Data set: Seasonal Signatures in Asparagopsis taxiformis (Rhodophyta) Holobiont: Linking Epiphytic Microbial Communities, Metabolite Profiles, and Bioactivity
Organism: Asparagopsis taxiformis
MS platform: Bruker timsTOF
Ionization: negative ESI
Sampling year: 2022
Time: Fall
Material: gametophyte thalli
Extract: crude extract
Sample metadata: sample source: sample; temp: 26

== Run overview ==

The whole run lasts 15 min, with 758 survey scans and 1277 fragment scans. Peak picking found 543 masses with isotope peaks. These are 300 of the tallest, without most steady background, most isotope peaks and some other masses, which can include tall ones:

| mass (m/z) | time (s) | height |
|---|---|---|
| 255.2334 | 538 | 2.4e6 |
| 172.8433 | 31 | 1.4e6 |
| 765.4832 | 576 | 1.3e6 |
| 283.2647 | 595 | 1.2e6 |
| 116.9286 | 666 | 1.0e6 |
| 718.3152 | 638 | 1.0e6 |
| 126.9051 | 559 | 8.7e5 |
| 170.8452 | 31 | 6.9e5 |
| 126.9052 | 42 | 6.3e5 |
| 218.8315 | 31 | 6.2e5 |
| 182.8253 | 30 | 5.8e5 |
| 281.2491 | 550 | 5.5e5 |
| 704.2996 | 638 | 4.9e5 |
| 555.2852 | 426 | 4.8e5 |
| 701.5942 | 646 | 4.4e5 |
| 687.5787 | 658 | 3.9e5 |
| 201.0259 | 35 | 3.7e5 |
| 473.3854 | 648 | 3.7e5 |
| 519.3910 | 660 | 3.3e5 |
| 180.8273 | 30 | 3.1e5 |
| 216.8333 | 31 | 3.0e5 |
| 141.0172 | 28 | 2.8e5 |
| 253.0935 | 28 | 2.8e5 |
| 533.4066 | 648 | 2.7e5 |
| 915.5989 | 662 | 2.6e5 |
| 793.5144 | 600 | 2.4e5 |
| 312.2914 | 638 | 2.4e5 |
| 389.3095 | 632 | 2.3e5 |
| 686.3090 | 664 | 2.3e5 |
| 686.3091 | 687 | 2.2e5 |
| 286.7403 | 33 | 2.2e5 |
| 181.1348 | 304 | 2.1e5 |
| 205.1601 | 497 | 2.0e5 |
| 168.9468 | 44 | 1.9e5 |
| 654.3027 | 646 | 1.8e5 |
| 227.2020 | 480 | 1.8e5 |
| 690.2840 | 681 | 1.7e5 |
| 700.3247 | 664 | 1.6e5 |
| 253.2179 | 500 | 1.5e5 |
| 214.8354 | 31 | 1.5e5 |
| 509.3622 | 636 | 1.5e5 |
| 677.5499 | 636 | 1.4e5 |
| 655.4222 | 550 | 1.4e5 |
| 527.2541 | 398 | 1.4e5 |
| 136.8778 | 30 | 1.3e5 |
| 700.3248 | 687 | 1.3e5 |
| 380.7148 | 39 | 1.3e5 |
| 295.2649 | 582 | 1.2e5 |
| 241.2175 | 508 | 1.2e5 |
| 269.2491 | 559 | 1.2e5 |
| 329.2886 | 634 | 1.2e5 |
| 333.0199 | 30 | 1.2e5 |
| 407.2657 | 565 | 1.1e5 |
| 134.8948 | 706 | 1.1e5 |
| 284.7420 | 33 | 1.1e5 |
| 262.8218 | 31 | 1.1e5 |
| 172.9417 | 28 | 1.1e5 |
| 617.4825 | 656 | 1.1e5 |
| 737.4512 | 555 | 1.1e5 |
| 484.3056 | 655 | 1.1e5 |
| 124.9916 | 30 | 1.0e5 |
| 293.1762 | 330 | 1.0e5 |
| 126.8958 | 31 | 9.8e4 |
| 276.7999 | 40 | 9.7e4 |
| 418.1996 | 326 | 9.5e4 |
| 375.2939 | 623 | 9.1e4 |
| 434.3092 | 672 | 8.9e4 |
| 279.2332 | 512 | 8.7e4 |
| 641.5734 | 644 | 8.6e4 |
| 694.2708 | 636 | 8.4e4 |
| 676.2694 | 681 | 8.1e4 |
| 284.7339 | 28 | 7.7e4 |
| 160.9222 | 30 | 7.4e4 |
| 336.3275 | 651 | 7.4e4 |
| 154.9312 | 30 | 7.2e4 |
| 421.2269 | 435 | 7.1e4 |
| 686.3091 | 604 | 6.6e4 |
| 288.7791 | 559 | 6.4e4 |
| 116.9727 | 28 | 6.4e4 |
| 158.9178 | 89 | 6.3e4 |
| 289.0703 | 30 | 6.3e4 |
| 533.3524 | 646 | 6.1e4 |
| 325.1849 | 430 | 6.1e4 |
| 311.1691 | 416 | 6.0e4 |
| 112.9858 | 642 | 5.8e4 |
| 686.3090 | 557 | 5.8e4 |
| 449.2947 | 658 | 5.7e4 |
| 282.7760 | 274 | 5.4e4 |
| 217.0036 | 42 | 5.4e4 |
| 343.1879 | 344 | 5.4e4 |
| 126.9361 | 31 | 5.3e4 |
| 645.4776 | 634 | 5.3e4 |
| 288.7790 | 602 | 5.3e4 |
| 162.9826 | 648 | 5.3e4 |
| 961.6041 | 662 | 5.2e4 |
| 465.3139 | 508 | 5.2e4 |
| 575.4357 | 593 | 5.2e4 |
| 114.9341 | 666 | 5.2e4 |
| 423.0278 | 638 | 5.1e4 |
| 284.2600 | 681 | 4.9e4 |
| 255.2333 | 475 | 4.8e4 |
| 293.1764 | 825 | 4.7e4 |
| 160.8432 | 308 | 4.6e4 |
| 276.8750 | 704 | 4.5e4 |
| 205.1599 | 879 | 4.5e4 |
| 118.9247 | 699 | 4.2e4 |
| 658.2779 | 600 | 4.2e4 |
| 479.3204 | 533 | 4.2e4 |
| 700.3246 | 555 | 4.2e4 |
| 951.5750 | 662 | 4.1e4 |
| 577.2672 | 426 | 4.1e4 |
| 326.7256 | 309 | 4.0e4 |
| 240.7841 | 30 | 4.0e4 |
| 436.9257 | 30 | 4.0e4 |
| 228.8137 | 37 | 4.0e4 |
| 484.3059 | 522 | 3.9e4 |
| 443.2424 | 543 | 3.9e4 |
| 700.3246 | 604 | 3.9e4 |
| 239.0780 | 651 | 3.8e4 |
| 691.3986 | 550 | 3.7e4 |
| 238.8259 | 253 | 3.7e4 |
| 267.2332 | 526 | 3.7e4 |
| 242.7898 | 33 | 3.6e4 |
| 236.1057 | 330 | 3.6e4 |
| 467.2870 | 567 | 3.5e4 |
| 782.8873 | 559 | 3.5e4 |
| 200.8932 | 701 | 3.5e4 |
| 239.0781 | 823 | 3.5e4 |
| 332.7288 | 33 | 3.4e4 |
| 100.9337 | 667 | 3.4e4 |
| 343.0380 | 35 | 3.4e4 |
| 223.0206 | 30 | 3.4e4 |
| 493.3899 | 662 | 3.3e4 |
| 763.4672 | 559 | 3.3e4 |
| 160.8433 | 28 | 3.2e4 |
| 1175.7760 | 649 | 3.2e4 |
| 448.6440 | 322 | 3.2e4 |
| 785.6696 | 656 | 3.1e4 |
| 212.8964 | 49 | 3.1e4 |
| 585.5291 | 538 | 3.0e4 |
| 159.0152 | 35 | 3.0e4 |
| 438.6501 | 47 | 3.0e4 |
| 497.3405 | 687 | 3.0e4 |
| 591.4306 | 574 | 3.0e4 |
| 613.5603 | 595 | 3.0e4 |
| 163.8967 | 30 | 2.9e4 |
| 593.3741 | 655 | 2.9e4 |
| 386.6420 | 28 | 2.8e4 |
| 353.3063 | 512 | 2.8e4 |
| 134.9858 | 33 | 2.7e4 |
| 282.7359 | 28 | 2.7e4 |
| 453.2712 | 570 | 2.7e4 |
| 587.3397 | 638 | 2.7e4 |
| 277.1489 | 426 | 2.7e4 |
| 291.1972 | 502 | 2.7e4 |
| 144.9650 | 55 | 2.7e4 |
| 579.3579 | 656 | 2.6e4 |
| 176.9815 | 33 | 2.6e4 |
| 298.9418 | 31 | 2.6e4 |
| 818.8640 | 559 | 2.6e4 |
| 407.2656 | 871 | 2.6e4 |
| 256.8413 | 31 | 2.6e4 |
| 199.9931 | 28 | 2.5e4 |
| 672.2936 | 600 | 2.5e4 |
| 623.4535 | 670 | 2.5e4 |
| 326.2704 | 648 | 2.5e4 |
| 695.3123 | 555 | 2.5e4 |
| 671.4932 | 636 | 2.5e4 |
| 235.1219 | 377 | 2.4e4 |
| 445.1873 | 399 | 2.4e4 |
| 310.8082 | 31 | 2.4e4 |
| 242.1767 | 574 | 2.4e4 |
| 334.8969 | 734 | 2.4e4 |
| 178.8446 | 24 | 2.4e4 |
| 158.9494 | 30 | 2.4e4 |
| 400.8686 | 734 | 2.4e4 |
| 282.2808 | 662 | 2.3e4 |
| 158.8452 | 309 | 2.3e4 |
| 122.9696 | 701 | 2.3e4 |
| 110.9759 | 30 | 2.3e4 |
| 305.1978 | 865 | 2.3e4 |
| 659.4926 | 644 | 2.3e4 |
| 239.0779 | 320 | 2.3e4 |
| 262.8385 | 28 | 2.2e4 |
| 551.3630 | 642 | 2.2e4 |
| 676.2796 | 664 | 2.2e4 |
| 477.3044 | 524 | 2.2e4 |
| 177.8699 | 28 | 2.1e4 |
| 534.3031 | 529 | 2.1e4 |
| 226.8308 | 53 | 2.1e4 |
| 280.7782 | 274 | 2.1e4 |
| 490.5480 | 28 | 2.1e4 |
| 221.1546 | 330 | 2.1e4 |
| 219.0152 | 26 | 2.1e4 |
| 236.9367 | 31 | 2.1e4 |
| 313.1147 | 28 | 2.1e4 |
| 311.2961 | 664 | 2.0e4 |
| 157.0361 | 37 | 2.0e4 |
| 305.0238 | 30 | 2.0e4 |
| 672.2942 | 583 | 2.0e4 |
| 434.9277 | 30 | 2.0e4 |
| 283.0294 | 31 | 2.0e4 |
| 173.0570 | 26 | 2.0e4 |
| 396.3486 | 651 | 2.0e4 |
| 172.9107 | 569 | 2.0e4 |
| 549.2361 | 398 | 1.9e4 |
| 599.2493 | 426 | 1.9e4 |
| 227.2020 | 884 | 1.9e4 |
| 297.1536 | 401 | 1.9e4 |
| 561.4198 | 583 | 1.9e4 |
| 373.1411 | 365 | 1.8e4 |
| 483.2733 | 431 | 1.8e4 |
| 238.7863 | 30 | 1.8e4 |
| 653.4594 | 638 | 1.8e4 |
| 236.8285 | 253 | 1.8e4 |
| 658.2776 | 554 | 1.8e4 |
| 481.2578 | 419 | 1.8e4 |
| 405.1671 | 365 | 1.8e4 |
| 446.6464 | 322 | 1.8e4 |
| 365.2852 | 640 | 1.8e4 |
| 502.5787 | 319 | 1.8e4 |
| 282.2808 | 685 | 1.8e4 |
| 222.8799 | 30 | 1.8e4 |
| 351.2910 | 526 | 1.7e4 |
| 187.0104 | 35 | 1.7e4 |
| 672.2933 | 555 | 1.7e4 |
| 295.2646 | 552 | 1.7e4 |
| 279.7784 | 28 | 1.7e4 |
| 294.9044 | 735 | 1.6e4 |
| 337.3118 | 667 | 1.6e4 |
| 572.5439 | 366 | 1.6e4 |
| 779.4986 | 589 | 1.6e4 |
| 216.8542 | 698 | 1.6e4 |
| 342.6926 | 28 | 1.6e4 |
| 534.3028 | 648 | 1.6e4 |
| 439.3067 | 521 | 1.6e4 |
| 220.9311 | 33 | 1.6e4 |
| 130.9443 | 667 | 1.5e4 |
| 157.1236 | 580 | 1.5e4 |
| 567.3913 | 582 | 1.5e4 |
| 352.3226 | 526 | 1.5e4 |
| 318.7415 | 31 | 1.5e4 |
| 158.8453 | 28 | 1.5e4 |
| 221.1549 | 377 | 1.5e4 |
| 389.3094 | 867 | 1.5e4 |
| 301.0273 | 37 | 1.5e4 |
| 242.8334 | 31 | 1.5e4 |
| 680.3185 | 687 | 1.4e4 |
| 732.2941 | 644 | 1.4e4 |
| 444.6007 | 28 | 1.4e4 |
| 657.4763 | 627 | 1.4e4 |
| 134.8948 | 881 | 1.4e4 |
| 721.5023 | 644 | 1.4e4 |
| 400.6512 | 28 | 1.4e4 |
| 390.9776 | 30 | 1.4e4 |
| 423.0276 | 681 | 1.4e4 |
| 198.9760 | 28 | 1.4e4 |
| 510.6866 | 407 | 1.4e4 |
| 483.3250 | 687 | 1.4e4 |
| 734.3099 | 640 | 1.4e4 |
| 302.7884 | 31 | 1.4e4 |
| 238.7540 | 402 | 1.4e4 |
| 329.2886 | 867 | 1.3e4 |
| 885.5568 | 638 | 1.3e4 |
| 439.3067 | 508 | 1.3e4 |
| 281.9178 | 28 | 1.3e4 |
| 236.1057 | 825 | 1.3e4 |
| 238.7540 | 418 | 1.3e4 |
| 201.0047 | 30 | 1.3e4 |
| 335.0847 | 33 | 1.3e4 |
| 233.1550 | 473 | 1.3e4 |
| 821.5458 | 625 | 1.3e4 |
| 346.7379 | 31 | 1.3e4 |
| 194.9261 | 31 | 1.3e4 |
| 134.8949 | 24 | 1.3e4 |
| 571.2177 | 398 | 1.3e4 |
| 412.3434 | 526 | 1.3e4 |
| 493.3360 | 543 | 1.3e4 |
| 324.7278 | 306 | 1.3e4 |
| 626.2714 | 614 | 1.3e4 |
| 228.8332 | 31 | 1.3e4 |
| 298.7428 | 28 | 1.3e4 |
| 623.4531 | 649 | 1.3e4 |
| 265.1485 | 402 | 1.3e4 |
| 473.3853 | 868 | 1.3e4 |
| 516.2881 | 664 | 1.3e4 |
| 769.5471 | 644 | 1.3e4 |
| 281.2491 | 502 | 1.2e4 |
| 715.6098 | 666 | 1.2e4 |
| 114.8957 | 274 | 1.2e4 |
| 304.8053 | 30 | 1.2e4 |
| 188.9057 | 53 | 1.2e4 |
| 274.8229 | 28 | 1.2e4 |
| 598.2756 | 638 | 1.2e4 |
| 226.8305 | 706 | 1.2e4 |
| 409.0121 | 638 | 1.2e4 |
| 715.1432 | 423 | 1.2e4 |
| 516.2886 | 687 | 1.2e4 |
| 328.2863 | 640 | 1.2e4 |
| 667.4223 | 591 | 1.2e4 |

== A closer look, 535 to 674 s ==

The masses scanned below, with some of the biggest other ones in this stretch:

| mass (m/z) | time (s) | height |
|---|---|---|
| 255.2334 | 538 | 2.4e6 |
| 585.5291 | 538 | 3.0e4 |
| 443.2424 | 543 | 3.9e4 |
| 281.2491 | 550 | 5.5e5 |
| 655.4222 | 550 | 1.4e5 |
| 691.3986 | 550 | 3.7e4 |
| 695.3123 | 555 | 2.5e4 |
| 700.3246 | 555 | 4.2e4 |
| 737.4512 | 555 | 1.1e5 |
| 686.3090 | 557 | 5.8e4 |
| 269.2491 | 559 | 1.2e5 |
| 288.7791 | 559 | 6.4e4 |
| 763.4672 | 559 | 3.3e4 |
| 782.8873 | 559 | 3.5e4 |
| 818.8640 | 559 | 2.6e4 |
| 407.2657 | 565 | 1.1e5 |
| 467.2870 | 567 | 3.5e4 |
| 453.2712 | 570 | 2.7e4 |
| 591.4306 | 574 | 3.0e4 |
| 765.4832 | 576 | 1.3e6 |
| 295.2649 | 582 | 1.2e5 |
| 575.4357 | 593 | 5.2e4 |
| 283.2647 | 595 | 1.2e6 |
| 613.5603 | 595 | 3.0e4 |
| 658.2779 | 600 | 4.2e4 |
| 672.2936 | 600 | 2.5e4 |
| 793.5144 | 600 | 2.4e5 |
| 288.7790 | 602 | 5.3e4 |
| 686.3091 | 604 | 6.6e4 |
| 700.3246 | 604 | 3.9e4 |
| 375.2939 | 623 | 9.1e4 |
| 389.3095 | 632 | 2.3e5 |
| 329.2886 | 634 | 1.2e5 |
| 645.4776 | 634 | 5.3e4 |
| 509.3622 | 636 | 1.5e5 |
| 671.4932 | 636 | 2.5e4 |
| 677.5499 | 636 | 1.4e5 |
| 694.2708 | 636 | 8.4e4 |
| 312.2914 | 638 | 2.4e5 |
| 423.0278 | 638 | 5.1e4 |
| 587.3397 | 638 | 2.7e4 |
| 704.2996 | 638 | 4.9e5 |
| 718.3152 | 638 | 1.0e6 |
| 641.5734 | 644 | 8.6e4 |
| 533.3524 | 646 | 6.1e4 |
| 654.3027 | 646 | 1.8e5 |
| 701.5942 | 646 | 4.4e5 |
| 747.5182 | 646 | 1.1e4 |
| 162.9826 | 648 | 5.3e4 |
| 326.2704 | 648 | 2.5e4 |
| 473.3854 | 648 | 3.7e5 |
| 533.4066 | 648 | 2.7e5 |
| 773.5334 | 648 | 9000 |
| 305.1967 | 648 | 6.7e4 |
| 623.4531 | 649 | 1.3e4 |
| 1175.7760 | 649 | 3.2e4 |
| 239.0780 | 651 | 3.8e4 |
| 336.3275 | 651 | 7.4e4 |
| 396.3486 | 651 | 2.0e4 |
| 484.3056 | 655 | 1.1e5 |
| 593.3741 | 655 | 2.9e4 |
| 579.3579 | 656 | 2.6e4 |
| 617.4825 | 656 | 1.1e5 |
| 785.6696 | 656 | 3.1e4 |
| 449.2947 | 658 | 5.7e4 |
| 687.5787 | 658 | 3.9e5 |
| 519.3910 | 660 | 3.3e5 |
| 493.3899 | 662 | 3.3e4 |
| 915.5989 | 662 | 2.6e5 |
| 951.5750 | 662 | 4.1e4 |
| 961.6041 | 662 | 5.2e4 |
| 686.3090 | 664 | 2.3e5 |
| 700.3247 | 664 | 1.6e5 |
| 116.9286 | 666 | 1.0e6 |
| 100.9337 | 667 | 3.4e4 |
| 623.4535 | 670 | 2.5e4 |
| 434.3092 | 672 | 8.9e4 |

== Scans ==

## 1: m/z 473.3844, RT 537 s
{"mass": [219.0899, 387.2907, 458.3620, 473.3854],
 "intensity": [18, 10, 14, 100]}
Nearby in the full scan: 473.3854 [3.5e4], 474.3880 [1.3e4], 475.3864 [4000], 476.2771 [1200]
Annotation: Best ion formula, uncertain: C27H53O6-. This scan alone may not settle the call.

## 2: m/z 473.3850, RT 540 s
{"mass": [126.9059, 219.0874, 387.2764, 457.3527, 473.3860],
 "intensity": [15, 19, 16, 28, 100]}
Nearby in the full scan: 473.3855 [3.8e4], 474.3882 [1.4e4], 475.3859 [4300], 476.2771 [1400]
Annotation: Best ion formula, uncertain: C27H53O6-. This scan alone may not settle the call.
Peak assignments:
  219.0874: C9H15O6-
  387.2764: C21H39O6-
  457.3527: C26H49O6-
  473.3860: C27H53O6- (precursor)

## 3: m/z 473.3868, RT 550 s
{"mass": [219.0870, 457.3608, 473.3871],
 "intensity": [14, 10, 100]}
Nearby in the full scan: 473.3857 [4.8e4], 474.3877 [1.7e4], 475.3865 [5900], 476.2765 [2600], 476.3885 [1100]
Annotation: Best ion formula, uncertain: C27H53O6-. Another ion of the same compound would help confirm this.
Peak assignments:
  219.0870: C9H15O6-
  473.3871: C27H53O6- (precursor)

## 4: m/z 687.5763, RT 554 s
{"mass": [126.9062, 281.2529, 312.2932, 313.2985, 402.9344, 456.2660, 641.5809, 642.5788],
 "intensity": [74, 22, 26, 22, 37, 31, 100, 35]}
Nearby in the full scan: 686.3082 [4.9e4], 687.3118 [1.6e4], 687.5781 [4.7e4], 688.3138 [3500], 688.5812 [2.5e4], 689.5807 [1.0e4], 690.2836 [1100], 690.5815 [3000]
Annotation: Best ion formula, uncertain: C40H79O8-. This scan alone may not settle the call. Some main peaks are unassigned, so the spectrum may be mixed.

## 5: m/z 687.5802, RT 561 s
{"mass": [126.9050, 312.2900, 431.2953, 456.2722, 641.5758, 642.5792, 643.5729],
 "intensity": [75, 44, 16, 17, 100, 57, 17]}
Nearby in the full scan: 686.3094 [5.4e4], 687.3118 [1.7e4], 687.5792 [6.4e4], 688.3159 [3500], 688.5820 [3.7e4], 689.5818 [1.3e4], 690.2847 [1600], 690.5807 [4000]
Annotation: Best ion formula, uncertain: C40H79O8-. This scan alone may not settle the call. Some main peaks are unassigned, so the spectrum may be mixed.

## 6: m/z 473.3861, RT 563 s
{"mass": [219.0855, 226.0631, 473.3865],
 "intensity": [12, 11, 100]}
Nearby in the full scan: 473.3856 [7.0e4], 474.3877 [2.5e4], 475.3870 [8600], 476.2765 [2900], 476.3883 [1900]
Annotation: Best ion formula, uncertain: C27H53O6-. Another ion of the same compound would help confirm this.

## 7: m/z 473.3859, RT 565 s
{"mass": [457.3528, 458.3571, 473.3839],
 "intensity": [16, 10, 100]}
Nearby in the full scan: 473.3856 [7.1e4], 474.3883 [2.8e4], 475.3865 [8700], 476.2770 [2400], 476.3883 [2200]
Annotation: Best ion formula, uncertain: C27H53O6-. Another ion of the same compound would help confirm this.
Peak assignments:
  457.3528: C26H49O6-
  473.3839: C27H53O6- (precursor)

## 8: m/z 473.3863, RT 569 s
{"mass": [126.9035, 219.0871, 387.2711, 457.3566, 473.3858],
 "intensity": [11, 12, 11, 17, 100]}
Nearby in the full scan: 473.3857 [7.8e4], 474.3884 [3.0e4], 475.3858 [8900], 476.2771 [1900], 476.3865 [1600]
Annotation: Best ion formula, uncertain: C27H53O6-. Another ion of the same compound would help confirm this.

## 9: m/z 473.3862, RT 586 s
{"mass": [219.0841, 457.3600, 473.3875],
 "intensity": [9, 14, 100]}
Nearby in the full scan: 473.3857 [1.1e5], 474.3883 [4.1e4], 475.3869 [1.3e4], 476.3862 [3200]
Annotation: Best ion formula, uncertain: C27H53O6-. Another ion of the same compound would help confirm this.

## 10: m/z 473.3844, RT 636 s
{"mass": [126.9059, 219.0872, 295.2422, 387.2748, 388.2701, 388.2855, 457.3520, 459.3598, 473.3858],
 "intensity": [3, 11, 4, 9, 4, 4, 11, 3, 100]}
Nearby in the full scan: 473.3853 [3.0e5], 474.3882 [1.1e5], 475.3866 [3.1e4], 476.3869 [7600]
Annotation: Ion formula C27H53O6-; adduct and structure open. This scan alone may not settle the call.
Peak assignments:
  219.0872: C9H15O6-
  387.2748: C21H39O6-
  457.3520: C26H49O6-
  473.3858: C27H53O6- (precursor)

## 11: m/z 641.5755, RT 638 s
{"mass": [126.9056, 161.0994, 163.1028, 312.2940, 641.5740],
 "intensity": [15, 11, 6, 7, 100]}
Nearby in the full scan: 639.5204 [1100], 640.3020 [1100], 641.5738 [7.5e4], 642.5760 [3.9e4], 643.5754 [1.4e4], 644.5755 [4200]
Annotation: Best ion formula, uncertain: C39H77O6-. This scan alone may not settle the call.

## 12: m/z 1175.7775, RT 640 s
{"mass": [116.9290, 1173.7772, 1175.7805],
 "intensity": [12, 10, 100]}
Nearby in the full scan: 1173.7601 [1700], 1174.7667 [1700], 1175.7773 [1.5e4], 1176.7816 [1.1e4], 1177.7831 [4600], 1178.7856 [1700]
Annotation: Best ion formula, uncertain: C66H112O15P-. This scan alone may not settle the call.

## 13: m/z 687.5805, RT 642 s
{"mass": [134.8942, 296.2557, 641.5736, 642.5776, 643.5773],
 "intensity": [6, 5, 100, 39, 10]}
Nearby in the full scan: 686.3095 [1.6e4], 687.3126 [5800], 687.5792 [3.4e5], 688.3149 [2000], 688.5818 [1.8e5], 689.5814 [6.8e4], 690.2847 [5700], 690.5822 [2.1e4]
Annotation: Reads as inorganic or metal-containing ion.

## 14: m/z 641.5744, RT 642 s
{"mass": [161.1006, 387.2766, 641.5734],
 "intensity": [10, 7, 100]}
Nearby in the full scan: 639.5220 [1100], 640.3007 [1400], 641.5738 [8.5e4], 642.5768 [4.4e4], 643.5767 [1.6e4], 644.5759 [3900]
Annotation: Best ion formula, uncertain: C39H77O6-. This scan alone may not settle the call.

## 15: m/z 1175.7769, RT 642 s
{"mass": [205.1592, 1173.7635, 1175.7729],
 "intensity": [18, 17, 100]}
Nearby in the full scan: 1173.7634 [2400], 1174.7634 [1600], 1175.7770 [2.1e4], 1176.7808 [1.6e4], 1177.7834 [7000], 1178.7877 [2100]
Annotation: Best ion formula, uncertain: C66H112O15P-. This scan alone may not settle the call.
Peak assignments:
  205.1592: C14H21O-
  1175.7729: C66H112O15P- (precursor)

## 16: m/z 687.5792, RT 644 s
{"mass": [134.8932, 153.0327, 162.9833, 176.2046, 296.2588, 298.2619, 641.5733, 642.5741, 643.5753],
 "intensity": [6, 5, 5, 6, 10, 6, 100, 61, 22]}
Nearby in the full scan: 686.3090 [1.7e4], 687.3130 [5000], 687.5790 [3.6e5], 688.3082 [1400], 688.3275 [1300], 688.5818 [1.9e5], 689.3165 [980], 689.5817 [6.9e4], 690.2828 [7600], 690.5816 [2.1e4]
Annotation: Reads as inorganic or metal-containing ion.

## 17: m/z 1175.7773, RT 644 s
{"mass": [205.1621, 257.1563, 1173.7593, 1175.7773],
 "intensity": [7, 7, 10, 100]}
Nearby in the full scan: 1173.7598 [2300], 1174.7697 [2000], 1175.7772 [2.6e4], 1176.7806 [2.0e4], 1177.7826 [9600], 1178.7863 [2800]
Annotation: Ion formula C73H107O12-; adduct and structure open. This scan alone may not settle the call.

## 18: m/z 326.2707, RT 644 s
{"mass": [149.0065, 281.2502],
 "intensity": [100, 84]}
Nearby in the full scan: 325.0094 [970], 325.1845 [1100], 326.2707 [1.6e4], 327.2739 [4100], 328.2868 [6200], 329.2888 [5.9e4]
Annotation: Ion formula C19H36NO3-; adduct and structure open. This scan alone may not settle the call. Some main peaks are unassigned, so the spectrum may be mixed.

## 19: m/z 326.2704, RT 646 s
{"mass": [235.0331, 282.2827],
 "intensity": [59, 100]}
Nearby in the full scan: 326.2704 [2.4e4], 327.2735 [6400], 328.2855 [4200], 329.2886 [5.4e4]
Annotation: Ion formula C19H36NO3-; adduct and structure open. This scan alone may not settle the call.

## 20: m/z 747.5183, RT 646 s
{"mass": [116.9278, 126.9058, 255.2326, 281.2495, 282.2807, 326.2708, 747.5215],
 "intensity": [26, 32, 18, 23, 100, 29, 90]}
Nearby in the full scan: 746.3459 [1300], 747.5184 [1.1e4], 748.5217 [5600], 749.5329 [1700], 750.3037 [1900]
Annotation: Ion formula C40H76O10P-; adduct and structure open. This scan alone may not settle the call. Some main peaks are unassigned, so the spectrum may be mixed.

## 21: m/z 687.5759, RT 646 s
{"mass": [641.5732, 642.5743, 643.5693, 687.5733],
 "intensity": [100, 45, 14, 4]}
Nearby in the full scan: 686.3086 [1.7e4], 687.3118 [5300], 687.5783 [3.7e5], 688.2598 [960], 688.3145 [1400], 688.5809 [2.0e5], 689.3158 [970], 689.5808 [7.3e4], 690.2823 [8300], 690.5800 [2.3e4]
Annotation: Reads as inorganic or metal-containing ion.

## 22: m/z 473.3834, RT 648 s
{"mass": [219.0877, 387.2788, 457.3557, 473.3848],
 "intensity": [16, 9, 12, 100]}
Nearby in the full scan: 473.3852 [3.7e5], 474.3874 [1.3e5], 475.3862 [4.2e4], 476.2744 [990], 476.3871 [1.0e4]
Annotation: Ion formula C27H53O6-; adduct and structure open. This scan alone may not settle the call.

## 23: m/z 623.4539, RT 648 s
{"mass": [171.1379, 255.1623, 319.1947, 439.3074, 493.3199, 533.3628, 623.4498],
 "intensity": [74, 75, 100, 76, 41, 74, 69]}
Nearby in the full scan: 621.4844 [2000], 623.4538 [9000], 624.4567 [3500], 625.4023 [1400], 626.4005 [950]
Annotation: Best ion formula, uncertain: C36H63O8-. This scan alone may not settle the call.

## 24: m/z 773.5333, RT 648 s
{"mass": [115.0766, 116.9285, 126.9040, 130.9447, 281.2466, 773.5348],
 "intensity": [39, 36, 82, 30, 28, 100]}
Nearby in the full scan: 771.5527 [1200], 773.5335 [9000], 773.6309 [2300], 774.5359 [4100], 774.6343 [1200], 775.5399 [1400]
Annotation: Best ion formula, uncertain: C42H78O10P-. This scan alone may not settle the call.

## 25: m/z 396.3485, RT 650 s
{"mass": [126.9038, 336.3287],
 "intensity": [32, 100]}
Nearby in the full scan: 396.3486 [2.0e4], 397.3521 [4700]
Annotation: Ion formula C24H46NO3-; adduct and structure open.
Peak assignments:
  336.3287: C22H42NO-

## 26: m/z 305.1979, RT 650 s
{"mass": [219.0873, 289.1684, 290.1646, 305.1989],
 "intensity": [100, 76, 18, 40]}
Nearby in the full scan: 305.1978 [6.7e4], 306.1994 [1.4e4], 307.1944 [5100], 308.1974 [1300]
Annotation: Best ion formula, uncertain: C15H29O6-. This scan alone may not settle the call.
Peak assignments:
  219.0873: C9H15O6-
  305.1989: C15H29O6- (precursor)

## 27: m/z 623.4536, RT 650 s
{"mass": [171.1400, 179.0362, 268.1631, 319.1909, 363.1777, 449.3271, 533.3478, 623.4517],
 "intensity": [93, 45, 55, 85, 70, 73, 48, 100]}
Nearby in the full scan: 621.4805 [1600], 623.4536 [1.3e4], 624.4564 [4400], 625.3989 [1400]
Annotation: Best ion formula, uncertain: C36H63O8-. This scan alone may not settle the call.
Peak assignments:
  171.1400: C10H19O2-
  319.1909: C19H27O4-
  449.3271: C27H45O5-
  623.4517: C36H63O8- (precursor)

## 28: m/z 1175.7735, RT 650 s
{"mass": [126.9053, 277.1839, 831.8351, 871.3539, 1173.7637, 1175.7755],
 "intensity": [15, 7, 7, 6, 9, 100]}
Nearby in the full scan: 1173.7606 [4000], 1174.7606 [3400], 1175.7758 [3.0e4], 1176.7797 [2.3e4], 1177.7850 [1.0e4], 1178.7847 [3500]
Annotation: Best ion formula, uncertain: C66H112O15P-.

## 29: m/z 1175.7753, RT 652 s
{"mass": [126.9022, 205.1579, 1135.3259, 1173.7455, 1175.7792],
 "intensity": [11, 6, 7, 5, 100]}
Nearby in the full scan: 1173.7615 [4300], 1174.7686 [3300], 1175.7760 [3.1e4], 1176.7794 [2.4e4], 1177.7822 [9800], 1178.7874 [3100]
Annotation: Best ion formula, uncertain: C73H107O12-.

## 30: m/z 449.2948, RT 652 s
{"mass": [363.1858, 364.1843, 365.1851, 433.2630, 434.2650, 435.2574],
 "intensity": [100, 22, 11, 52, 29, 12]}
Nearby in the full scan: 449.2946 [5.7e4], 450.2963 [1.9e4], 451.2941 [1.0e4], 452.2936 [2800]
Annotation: Tentative formulas, best first: C23H45O6S-, score 0.08.

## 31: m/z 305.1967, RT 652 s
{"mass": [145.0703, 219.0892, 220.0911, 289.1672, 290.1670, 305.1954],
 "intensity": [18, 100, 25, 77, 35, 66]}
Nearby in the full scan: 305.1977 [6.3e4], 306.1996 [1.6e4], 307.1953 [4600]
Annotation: Best ion formula, uncertain: C15H29O6-. This scan alone may not settle the call.

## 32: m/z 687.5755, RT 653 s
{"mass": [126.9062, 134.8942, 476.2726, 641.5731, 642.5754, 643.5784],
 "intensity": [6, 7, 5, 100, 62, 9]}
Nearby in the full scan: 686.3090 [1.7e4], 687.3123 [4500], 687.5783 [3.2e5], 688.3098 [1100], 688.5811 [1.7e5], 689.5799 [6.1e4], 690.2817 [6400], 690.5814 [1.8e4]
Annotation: Reads as inorganic or metal-containing ion.

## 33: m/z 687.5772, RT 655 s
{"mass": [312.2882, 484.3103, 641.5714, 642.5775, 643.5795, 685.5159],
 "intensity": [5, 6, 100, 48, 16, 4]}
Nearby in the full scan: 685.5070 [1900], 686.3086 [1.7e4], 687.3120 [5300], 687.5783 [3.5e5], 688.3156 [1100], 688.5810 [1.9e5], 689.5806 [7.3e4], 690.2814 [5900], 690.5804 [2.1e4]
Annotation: Reads as inorganic or metal-containing ion.

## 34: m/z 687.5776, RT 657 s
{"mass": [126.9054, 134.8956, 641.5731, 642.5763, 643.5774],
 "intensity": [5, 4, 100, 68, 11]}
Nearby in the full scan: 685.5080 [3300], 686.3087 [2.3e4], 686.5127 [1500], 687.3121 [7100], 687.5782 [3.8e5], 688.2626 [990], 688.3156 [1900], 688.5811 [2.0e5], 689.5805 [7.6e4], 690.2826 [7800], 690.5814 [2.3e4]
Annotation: Reads as inorganic or metal-containing ion.

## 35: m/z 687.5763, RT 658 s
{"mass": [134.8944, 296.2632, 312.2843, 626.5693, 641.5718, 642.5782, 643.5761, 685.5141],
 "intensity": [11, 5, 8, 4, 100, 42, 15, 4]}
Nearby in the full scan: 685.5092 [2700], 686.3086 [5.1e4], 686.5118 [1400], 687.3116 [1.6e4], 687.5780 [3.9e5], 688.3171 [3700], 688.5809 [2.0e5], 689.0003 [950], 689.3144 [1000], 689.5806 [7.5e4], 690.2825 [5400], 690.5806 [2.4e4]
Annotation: Reads as inorganic or metal-containing ion.

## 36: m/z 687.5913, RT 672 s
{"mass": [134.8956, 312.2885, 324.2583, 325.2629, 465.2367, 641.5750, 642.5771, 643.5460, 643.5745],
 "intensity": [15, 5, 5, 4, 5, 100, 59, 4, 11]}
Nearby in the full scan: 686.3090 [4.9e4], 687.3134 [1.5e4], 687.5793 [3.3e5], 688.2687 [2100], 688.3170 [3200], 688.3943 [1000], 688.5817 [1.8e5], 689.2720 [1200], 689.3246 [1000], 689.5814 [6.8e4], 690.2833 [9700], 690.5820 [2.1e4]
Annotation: Reads as inorganic or metal-containing ion.

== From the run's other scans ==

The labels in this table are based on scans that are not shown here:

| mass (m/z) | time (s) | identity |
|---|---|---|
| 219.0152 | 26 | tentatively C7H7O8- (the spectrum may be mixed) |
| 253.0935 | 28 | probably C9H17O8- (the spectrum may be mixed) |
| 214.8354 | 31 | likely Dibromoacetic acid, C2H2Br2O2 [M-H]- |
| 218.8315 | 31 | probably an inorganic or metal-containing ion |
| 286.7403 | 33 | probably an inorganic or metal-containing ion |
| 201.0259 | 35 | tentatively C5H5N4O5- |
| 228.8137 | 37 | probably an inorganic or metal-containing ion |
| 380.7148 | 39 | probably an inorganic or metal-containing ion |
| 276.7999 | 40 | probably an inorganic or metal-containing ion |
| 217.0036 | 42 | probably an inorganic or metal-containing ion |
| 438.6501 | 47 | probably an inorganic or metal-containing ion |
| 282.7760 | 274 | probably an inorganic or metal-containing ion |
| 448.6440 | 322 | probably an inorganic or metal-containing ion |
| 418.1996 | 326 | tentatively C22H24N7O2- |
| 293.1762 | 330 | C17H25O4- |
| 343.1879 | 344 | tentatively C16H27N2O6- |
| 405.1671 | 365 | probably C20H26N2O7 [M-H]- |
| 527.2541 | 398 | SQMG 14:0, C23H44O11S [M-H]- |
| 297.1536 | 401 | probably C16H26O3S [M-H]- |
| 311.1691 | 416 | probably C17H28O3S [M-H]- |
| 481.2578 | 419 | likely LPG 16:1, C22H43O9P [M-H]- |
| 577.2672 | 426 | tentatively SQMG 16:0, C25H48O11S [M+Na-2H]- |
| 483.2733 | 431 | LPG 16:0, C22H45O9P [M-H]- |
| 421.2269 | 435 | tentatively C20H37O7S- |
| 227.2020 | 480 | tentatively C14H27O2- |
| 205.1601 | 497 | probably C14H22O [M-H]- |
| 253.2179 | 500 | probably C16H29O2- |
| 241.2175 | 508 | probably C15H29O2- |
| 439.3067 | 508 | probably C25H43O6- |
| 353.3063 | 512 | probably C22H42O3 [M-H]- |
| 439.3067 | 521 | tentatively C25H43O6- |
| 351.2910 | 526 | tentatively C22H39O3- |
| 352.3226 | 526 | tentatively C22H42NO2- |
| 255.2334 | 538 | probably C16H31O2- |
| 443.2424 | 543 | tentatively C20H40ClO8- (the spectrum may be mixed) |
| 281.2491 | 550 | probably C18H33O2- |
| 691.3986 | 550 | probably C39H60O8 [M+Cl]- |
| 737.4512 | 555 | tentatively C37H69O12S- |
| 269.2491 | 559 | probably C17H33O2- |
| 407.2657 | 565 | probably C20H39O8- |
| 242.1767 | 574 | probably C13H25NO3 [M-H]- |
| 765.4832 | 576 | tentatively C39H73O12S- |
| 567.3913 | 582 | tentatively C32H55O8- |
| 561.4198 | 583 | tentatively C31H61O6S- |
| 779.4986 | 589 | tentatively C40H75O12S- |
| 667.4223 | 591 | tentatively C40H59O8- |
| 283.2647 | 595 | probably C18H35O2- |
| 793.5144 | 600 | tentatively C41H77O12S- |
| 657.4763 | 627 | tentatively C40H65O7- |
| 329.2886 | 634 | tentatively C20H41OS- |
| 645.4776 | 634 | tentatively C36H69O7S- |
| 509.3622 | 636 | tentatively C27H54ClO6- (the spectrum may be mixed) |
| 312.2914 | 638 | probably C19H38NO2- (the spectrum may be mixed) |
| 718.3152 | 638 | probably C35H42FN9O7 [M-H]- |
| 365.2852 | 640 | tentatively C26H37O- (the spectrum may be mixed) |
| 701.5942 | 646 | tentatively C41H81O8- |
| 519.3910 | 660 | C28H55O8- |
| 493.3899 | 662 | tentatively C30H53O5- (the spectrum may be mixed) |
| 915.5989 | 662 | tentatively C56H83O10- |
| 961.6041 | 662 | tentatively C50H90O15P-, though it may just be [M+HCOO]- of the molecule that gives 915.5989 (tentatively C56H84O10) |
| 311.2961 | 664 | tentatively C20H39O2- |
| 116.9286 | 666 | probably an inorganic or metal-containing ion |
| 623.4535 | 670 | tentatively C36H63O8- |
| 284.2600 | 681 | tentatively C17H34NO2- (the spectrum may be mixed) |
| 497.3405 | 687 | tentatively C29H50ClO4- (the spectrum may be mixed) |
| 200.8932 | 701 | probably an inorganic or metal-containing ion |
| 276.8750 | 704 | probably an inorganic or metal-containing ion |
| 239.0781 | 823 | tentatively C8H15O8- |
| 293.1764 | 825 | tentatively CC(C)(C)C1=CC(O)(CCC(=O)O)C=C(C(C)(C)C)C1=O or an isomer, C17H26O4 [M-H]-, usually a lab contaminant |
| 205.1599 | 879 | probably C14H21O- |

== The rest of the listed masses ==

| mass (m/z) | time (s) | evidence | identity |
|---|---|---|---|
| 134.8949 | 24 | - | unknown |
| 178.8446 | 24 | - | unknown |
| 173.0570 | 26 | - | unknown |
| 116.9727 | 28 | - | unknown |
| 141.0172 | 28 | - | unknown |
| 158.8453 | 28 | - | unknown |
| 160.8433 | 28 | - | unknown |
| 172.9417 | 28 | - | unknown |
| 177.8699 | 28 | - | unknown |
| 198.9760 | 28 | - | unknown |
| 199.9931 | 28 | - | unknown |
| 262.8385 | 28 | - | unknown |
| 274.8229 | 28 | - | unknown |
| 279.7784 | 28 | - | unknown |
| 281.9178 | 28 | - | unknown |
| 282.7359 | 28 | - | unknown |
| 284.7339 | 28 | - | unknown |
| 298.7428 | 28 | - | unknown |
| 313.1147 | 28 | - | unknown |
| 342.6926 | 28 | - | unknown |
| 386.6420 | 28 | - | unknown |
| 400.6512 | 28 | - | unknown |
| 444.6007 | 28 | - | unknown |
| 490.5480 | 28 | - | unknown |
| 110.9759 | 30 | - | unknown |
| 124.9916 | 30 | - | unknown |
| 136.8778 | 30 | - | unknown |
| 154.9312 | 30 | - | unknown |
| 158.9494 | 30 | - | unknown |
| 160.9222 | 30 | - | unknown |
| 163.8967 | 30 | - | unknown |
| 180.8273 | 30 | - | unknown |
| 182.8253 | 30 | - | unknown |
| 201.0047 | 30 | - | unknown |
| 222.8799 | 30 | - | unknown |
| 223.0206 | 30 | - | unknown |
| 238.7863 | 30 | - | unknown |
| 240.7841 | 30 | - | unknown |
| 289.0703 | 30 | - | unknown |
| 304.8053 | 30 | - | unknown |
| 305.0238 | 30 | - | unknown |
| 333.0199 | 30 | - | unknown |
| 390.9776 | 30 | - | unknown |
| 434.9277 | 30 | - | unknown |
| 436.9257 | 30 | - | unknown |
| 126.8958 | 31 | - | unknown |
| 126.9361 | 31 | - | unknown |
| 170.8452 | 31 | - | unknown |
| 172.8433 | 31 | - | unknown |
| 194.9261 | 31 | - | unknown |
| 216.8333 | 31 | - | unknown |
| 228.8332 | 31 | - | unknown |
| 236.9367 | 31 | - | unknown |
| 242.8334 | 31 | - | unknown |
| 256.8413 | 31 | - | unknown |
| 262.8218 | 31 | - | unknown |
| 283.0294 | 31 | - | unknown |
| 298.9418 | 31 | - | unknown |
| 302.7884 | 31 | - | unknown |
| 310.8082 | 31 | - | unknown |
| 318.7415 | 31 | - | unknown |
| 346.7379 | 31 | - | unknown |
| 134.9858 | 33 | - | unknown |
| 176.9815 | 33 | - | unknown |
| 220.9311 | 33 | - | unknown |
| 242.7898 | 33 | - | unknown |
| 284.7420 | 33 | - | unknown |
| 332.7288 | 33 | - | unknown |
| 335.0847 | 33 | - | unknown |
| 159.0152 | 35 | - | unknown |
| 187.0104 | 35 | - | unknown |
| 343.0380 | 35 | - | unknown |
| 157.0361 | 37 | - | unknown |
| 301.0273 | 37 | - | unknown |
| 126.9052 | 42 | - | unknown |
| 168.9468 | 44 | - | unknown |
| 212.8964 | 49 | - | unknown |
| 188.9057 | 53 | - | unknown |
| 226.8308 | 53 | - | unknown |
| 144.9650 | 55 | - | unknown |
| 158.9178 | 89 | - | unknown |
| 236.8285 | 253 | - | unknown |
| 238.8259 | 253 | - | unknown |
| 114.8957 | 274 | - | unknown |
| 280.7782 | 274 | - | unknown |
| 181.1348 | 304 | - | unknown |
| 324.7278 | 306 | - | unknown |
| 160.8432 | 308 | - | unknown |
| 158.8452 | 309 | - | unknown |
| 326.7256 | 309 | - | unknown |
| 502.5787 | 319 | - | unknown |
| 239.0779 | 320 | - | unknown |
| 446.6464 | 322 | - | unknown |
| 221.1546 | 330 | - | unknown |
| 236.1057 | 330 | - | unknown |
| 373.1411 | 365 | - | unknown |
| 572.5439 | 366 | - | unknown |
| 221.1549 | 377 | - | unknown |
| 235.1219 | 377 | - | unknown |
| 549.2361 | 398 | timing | probably [M+Na-2H]- of the molecule that gives 527.2541 (SQMG 14:0) |
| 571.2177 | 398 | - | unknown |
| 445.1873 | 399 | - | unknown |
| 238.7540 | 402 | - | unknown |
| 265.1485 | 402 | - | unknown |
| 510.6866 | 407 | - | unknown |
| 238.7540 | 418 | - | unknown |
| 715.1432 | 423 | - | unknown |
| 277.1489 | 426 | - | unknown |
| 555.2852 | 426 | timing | probably [M-H]- of the molecule that gives 577.2672 (tentatively SQMG 16:0) |
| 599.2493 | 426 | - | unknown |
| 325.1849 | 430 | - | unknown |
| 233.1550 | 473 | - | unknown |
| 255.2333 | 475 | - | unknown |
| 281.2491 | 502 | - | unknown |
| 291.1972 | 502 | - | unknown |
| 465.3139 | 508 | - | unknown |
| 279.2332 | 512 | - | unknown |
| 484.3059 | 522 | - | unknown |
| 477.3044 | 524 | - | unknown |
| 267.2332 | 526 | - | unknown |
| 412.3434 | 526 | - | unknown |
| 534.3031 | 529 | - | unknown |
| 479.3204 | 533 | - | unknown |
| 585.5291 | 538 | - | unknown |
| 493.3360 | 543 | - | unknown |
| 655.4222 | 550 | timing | probably [M-H]- of the molecule that gives 691.3986 (C39H60O8) |
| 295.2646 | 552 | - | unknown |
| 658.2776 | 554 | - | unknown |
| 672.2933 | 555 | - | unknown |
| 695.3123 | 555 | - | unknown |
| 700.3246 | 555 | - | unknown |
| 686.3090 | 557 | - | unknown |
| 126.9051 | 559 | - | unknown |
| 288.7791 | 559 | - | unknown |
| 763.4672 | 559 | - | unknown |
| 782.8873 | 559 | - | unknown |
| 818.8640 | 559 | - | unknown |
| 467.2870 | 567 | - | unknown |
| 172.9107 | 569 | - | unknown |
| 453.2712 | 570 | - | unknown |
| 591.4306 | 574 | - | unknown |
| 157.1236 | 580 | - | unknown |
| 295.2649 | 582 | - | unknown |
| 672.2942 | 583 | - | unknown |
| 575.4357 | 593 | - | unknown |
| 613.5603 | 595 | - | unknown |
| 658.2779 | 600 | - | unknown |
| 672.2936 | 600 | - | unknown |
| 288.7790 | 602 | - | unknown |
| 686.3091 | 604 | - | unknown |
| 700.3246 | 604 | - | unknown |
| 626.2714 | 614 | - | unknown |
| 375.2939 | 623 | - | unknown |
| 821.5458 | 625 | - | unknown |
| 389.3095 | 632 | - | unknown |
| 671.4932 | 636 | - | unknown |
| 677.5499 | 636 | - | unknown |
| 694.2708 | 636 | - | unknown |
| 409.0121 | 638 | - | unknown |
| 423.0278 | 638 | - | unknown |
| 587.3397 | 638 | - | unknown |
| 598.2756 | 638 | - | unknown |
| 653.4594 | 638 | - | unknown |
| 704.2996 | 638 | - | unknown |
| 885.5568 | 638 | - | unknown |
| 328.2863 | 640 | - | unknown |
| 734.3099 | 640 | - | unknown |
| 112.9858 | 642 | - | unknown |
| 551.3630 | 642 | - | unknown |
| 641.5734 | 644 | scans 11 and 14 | tentatively C39H77O6- |
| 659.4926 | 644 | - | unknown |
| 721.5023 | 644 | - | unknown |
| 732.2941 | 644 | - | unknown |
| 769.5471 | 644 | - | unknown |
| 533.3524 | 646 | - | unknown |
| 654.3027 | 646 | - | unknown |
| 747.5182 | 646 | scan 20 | probably C40H76O10P- (the spectrum may be mixed) |
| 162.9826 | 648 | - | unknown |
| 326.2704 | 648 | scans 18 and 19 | probably C19H36NO3- (the spectrum may be mixed) |
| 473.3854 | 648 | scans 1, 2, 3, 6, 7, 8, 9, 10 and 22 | tentatively C27H53O6- |
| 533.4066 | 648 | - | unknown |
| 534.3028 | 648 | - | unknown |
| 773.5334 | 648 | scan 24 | tentatively C42H78O10P- |
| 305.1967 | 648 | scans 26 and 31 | tentatively C15H29O6- |
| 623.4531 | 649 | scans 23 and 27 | tentatively C36H63O8- |
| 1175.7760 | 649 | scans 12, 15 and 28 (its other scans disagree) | tentatively C66H112O15P- |
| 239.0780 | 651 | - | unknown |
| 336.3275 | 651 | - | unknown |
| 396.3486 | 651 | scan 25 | C24H46NO3- |
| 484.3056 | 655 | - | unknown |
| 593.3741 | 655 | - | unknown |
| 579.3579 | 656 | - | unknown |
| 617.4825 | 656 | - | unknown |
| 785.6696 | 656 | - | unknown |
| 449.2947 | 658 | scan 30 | unknown |
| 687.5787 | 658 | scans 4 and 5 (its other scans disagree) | tentatively C40H79O8- (the spectrum may be mixed) |
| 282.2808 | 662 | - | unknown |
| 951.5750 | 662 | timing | probably [M+Cl]- of the molecule that gives 915.5989 (tentatively C56H84O10) |
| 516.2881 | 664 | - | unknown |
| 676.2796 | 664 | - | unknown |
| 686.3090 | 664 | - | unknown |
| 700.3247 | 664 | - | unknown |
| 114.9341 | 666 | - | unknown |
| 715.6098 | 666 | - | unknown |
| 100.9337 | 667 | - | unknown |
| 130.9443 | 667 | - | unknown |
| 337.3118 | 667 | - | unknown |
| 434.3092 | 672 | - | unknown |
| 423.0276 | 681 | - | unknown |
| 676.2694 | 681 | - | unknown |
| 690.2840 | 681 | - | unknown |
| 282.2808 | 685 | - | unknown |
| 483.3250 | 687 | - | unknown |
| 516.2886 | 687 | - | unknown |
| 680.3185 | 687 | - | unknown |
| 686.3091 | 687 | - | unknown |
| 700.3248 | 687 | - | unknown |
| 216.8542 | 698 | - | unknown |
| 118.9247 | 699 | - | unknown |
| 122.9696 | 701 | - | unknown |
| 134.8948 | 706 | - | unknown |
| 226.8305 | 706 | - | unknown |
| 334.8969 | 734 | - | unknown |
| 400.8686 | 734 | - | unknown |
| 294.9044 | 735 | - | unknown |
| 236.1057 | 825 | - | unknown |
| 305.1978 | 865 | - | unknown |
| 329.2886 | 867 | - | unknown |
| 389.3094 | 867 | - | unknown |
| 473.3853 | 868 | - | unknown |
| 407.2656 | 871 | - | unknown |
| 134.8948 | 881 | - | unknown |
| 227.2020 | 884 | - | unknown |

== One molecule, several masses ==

- At 398 s, 2 masses probably come from one molecule, SQMG 14:0 (C23H44O11S): 527.2541 [M-H]- and 549.2361 [M+Na-2H]-.
- At 426 s, 2 masses probably come from one molecule, tentatively SQMG 16:0 (C25H48O11S): 577.2672 [M+Na-2H]- and 555.2852 [M-H]-.
- At 550 s, 2 masses probably come from one molecule, C39H60O8: 691.3986 [M+Cl]- and 655.4222 [M-H]-.
- At 662 s, 2 masses probably come from one molecule, C56H84O10: 915.5989 [M-H]- and 951.5750 [M+Cl]-.